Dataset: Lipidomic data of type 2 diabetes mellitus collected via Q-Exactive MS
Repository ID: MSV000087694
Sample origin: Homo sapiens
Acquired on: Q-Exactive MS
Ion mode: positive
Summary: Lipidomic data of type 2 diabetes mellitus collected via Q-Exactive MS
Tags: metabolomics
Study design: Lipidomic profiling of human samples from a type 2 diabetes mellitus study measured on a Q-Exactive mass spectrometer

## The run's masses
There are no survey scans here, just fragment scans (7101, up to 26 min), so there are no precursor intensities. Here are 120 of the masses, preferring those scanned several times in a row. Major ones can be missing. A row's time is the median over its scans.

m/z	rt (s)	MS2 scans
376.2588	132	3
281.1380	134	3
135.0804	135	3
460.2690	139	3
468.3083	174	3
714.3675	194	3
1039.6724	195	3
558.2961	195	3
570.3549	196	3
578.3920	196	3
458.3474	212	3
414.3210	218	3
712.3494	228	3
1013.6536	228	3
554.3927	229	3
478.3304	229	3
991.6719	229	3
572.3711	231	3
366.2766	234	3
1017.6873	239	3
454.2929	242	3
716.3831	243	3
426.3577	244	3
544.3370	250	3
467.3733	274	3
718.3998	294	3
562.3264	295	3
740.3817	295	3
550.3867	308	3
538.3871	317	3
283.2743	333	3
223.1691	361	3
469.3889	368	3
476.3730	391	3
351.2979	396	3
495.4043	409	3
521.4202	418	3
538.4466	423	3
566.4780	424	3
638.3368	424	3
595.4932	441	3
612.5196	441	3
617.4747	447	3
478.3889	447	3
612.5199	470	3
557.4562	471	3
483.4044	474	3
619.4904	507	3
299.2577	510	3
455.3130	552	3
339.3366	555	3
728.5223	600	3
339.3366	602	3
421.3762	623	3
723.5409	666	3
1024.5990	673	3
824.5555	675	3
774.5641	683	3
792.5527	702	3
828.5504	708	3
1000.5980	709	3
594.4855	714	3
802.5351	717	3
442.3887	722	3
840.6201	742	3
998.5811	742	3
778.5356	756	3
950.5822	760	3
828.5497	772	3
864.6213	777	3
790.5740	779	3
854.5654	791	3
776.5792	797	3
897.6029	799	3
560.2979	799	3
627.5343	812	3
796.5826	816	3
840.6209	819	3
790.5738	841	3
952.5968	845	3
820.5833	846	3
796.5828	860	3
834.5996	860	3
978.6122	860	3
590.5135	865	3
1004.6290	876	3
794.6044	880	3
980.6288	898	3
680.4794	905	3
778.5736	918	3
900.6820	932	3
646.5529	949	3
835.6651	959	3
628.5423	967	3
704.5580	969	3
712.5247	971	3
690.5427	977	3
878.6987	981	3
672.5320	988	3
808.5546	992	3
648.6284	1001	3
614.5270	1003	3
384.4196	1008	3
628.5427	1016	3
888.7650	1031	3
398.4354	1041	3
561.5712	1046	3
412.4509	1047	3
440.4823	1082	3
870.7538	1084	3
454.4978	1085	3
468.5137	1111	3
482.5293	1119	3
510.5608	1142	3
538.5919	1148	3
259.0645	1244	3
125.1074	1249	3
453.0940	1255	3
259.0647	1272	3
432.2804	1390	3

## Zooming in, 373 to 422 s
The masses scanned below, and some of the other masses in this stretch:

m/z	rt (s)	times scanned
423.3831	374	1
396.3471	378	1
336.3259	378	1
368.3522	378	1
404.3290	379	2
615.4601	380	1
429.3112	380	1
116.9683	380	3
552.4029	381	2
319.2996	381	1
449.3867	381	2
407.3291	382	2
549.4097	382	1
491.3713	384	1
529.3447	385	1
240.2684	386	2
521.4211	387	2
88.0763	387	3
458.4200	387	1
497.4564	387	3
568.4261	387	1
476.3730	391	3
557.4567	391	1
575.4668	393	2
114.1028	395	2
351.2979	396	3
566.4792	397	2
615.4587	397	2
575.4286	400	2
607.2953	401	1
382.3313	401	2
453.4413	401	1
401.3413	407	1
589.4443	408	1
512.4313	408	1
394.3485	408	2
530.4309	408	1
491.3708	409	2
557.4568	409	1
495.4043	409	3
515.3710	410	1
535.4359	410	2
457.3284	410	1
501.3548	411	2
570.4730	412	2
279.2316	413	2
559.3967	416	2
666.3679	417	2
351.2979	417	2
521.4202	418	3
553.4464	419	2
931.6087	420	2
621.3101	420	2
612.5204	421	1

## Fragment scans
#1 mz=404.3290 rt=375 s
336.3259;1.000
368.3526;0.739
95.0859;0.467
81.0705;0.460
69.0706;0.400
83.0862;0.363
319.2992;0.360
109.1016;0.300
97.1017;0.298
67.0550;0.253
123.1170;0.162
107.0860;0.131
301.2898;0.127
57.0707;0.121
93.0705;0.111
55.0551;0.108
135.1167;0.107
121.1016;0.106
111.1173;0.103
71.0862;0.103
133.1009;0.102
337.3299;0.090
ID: Ion formula probably C23H47ClNO2+.
Peaks:
- 55.0551 C4H7+
- 57.0707 C4H9+
- 67.0550 C5H7+
- 69.0706 C5H9+
- 71.0862 C5H11+
- 81.0705 C6H9+
- 83.0862 C6H11+
- 93.0705 C7H9+
- 95.0859 C7H11+
- 97.1017 C7H13+
- 107.0860 C8H11+
- 109.1016 C8H13+
- 111.1173 C8H15+
- 121.1016 C9H13+
- 123.1170 C9H15+
- 133.1009 C10H13+
- 135.1167 C10H15+
- 336.3259 C22H42NO+
- 368.3526 C23H46NO2+ (HCl lost)

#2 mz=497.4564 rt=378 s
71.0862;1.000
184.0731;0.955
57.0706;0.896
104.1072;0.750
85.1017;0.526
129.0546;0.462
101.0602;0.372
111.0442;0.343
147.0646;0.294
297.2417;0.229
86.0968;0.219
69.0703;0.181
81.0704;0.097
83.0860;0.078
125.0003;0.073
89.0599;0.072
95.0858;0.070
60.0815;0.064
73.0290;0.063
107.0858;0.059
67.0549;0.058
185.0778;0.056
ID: Small ions: 129.0546 C6H9O3+, 111.0442 C6H7O2+, 107.0858 C8H11+, 104.1072 C5H14NO+, 101.0602 C5H9O2+, 95.0858 C7H11+, 89.0599 C4H9O2+, 86.0968 C5H12N+, 85.1017 C6H13+, 83.0860 C6H11+, 81.0704 C6H9+, 73.0290 C3H5O2+, 71.0862 C5H11+, 69.0703 C5H9+, 67.0549 C5H7+, 60.0815 C3H10N+.

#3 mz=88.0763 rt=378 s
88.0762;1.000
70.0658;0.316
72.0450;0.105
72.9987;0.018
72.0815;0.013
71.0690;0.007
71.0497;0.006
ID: Likely formula C4H9NO ([M+H]+, ion C4H10NO+).
Peaks:
- 70.0658 C4H8N+ (H2O lost)
- 72.0450 C3H6NO+ (CH4 lost)
- 88.0762 C4H10NO+ (precursor)

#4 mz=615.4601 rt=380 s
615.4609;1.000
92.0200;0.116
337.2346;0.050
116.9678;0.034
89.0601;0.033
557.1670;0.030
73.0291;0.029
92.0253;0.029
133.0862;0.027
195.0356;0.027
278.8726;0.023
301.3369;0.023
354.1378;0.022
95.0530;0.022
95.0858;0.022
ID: Ion formula probably C36H64NaO6+. A better scan would help confirm this.

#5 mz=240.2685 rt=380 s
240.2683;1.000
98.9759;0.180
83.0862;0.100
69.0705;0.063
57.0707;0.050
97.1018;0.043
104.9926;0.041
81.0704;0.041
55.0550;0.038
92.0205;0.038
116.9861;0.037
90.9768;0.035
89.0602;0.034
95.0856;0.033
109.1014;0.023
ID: The ion is C16H34N+.
Peaks:
- 55.0550 C4H7+
- 57.0707 C4H9+
- 69.0705 C5H9+
- 81.0704 C6H9+
- 83.0862 C6H11+
- 95.0856 C7H11+
- 97.1018 C7H13+
- 109.1014 C8H13+
- 240.2683 C16H34N+ (precursor)

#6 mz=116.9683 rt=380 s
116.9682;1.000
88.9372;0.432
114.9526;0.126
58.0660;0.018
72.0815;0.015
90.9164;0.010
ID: Likely inorganic or metal-containing ion.

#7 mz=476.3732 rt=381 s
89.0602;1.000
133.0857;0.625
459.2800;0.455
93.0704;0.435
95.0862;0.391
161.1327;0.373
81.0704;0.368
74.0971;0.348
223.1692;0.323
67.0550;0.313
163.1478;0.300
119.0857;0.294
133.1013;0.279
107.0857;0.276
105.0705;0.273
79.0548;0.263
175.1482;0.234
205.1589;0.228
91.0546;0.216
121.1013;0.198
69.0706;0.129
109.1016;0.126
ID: Ion formula probably C29H50NO4+.
Peaks:
- 67.0550 C5H7+
- 69.0706 C5H9+
- 79.0548 C6H7+
- 81.0704 C6H9+
- 91.0546 C7H7+
- 93.0704 C7H9+
- 95.0862 C7H11+
- 105.0705 C8H9+
- 107.0857 C8H11+
- 109.1016 C8H13+
- 119.0857 C9H11+
- 121.1013 C9H13+
- 133.1013 C10H13+
- 161.1327 C12H17+
- 163.1478 C12H19+
- 175.1482 C13H19+
- 205.1589 C14H21O+
- 223.1692 C14H23O2+

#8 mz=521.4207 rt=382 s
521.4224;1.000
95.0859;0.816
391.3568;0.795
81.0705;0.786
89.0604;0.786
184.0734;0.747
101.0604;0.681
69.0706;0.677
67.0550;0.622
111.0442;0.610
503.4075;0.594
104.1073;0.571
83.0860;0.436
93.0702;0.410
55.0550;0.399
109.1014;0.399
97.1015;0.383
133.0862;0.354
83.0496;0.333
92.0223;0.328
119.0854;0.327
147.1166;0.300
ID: Small ions: 133.0862 C6H13O3+, 119.0854 C9H11+, 111.0442 C6H7O2+, 109.1014 C8H13+, 104.1073 C5H14NO+, 101.0604 C5H9O2+, 97.1015 C7H13+, 95.0859 C7H11+, 93.0702 C7H9+, 89.0604 C4H9O2+, 83.0860 C6H11+, 83.0496 C5H7O+, 81.0705 C6H9+, 69.0706 C5H9+.

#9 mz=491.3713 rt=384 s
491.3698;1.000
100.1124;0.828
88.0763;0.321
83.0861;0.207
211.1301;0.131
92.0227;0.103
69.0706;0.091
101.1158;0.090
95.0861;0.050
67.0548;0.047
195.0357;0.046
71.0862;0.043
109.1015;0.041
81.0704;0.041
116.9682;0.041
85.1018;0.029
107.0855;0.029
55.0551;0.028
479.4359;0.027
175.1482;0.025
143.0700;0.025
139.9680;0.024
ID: Small ions: 100.1124 C6H14N+, 95.0861 C7H11+, 88.0763 C4H10NO+, 83.0861 C6H11+, 71.0862 C5H11+, 69.0706 C5H9+, 67.0548 C5H7+.

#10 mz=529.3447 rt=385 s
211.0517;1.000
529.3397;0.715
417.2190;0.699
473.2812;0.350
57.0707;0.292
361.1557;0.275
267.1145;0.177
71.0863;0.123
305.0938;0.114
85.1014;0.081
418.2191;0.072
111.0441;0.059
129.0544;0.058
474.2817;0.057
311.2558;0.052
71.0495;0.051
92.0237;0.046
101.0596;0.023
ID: Small ions: 111.0441 C6H7O2+, 85.1014 C6H13+, 71.0863 C5H11+, 71.0495 C4H7O+.

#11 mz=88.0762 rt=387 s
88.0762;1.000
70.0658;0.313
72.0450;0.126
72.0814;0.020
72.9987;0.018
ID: Likely formula C4H9NO ([M+H]+, ion C4H10NO+).
Peaks:
- 70.0658 C4H8N+ (H2O lost)
- 72.0450 C3H6NO+ (CH4 lost)
- 88.0762 C4H10NO+ (precursor)

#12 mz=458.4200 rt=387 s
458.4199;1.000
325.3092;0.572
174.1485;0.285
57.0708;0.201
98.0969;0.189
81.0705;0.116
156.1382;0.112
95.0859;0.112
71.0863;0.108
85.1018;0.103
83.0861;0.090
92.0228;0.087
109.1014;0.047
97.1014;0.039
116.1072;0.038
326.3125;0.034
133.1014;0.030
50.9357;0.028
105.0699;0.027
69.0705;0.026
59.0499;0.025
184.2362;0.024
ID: The ion is C27H56NO4+. Likely class: Fatty Acyls.
Peaks:
- 57.0708 C4H9+
- 59.0499 C3H7O+
- 69.0705 C5H9+
- 71.0863 C5H11+
- 81.0705 C6H9+
- 83.0861 C6H11+
- 85.1018 C6H13+
- 95.0859 C7H11+
- 97.1014 C7H13+
- 98.0969 C6H12N+
- 105.0699 C8H9+
- 109.1014 C8H13+
- 116.1072 C6H14NO+
- 133.1014 C10H13+
- 156.1382 C9H18NO+
- 174.1485 C9H20NO2+
- 458.4199 C27H56NO4+ (precursor)

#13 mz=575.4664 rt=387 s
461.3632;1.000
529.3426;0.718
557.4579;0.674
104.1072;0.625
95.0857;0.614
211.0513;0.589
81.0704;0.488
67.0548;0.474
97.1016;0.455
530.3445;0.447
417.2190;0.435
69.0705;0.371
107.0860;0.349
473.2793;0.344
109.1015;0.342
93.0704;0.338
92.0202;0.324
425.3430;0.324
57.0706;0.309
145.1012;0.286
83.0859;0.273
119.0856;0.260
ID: Ion formula probably C36H63O5+.
Peaks:
- 57.0706 C4H9+
- 67.0548 C5H7+
- 69.0705 C5H9+
- 81.0704 C6H9+
- 83.0859 C6H11+
- 93.0704 C7H9+
- 95.0857 C7H11+
- 97.1016 C7H13+
- 107.0860 C8H11+
- 109.1015 C8H13+
- 119.0856 C9H11+
- 145.1012 C11H13+
- 461.3632 C29H49O4+
- 557.4579 C36H61O4+ (H2O lost)

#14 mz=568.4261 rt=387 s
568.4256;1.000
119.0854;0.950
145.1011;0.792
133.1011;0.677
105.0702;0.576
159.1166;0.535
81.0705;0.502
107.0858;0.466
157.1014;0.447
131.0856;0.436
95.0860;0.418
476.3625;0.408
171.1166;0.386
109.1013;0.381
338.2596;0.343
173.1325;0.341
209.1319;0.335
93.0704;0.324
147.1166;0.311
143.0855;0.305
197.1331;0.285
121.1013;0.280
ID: Small ions: 173.1325 C13H17+, 157.1014 C12H13+, 145.1011 C11H13+, 143.0855 C11H11+, 133.1011 C10H13+, 131.0856 C10H11+, 121.1013 C9H13+, 119.0854 C9H11+, 109.1013 C8H13+, 107.0858 C8H11+, 105.0702 C8H9+, 95.0860 C7H11+, 93.0704 C7H9+, 81.0705 C6H9+.

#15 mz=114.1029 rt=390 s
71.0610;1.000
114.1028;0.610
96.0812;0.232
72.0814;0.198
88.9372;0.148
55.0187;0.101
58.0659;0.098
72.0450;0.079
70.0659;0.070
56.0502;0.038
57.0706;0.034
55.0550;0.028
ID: Likely formula C5H11N3 ([M+H]+, ion C5H12N3+).
Peaks:
- 58.0659 C3H8N+ (C2H4N2 lost)
- 70.0659 C4H8N+ (CH4N2 lost)
- 71.0610 C3H7N2+ (C2H5N lost)
- 72.0814 C4H10N+ (CH2N2 lost)
- 114.1028 C5H12N3+ (precursor)

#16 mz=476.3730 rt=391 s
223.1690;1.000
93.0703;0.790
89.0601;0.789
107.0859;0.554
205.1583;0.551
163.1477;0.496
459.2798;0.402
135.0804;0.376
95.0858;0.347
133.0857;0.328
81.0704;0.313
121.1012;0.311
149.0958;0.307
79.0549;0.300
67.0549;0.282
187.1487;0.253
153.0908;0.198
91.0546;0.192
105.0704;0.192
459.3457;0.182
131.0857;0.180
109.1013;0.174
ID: Ion formula probably C29H50NO4+.
Peaks:
- 67.0549 C5H7+
- 79.0549 C6H7+
- 81.0704 C6H9+
- 91.0546 C7H7+
- 93.0703 C7H9+
- 95.0858 C7H11+
- 105.0704 C8H9+
- 107.0859 C8H11+
- 109.1013 C8H13+
- 121.1012 C9H13+
- 131.0857 C10H11+
- 135.0804 C9H11O+
- 149.0958 C10H13O+
- 153.0908 C9H13O2+
- 163.1477 C12H19+
- 187.1487 C14H19+
- 205.1583 C14H21O+
- 223.1690 C14H23O2+

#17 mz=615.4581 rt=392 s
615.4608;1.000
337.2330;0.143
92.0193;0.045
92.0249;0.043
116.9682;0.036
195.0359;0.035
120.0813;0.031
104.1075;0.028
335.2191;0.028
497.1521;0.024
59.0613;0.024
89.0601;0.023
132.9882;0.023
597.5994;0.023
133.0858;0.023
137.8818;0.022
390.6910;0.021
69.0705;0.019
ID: Small ions: 133.0858 C6H13O3+, 120.0813 C8H10N+, 104.1075 C5H14NO+, 92.0249 C4H2N3+, 89.0601 C4H9O2+, 69.0705 C5H9+.

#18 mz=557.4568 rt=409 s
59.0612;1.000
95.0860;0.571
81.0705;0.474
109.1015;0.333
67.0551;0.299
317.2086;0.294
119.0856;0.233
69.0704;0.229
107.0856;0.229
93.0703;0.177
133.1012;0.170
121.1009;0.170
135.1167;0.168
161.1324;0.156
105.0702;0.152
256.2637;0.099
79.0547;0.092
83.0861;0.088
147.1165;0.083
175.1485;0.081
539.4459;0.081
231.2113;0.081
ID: Ion formula probably C36H61O4+. A better scan would help confirm this.
Peaks:
- 67.0551 C5H7+
- 69.0704 C5H9+
- 79.0547 C6H7+
- 81.0705 C6H9+
- 83.0861 C6H11+
- 93.0703 C7H9+
- 95.0860 C7H11+
- 105.0702 C8H9+
- 107.0856 C8H11+
- 109.1015 C8H13+
- 119.0856 C9H11+
- 121.1009 C9H13+
- 133.1012 C10H13+
- 135.1167 C10H15+
- 147.1165 C11H15+
- 161.1324 C12H17+
- 175.1485 C13H19+
- 231.2113 C17H27+
- 539.4459 C36H59O3+ (H2O lost)

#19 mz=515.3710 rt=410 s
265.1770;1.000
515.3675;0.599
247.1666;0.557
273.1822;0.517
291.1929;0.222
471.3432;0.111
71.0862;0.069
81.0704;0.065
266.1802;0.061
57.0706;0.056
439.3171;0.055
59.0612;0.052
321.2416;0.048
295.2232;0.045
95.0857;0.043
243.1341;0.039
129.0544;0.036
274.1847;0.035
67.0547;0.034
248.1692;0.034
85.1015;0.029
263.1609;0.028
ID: Small ions: 81.0704 C6H9+, 71.0862 C5H11+.

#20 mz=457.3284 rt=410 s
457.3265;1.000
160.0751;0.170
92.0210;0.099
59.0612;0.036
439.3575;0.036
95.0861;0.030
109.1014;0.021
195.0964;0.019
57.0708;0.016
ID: Small ions: 109.1014 C8H13+, 95.0861 C7H11+.

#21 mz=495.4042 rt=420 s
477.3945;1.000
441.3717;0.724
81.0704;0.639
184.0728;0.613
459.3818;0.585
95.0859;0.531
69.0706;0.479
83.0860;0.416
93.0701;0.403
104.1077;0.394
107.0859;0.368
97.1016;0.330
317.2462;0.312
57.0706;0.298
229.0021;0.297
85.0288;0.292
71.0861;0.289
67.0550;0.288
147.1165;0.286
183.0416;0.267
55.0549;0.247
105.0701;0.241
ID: Precursor loses H2O to 477.3945. Small ions: 107.0859 C8H11+, 105.0701 C8H9+, 104.1077 C5H14NO+, 97.1016 C7H13+, 95.0859 C7H11+, 93.0701 C7H9+, 85.0288 C4H5O2+, 83.0860 C6H11+, 81.0704 C6H9+, 71.0861 C5H11+, 69.0706 C5H9+, 55.0549 C4H7+.

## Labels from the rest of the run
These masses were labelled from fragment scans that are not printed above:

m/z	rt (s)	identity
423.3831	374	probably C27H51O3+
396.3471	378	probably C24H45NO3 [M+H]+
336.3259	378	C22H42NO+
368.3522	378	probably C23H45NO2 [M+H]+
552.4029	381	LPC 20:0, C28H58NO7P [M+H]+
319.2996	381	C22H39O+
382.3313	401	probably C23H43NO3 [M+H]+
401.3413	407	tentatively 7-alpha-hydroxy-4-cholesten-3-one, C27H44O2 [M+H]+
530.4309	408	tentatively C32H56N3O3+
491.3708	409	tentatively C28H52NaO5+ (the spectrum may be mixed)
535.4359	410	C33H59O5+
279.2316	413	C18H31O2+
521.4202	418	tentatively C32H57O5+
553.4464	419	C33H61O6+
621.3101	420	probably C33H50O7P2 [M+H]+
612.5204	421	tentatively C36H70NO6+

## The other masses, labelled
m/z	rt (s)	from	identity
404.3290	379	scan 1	tentatively C23H47ClNO2+
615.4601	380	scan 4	tentatively C36H64NaO6+
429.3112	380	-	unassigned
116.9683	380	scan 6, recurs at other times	probably an inorganic or metal-containing ion (perhaps background, or a peak's tail)
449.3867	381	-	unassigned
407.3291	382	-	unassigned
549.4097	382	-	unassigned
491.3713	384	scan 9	unassigned
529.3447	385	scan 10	unassigned
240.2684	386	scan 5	C16H34N+
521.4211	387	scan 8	unassigned
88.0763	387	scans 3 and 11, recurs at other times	probably C4H9NO [M+H]+ (perhaps background, or a peak's tail)
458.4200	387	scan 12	C27H56NO4+
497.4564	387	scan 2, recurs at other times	unassigned (perhaps background, or a peak's tail)
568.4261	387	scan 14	unassigned
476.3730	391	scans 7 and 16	tentatively C29H50NO4+
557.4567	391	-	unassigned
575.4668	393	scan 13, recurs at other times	tentatively C36H63O5+ (perhaps background, or a peak's tail)
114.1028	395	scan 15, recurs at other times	probably C5H11N3 [M+H]+ (perhaps background, or a peak's tail)
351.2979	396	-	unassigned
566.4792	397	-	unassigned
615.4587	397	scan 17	unassigned
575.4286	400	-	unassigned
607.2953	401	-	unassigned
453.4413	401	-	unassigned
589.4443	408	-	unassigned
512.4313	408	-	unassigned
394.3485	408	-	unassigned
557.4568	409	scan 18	tentatively C36H61O4+
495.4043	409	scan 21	unassigned
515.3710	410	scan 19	unassigned
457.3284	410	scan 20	unassigned
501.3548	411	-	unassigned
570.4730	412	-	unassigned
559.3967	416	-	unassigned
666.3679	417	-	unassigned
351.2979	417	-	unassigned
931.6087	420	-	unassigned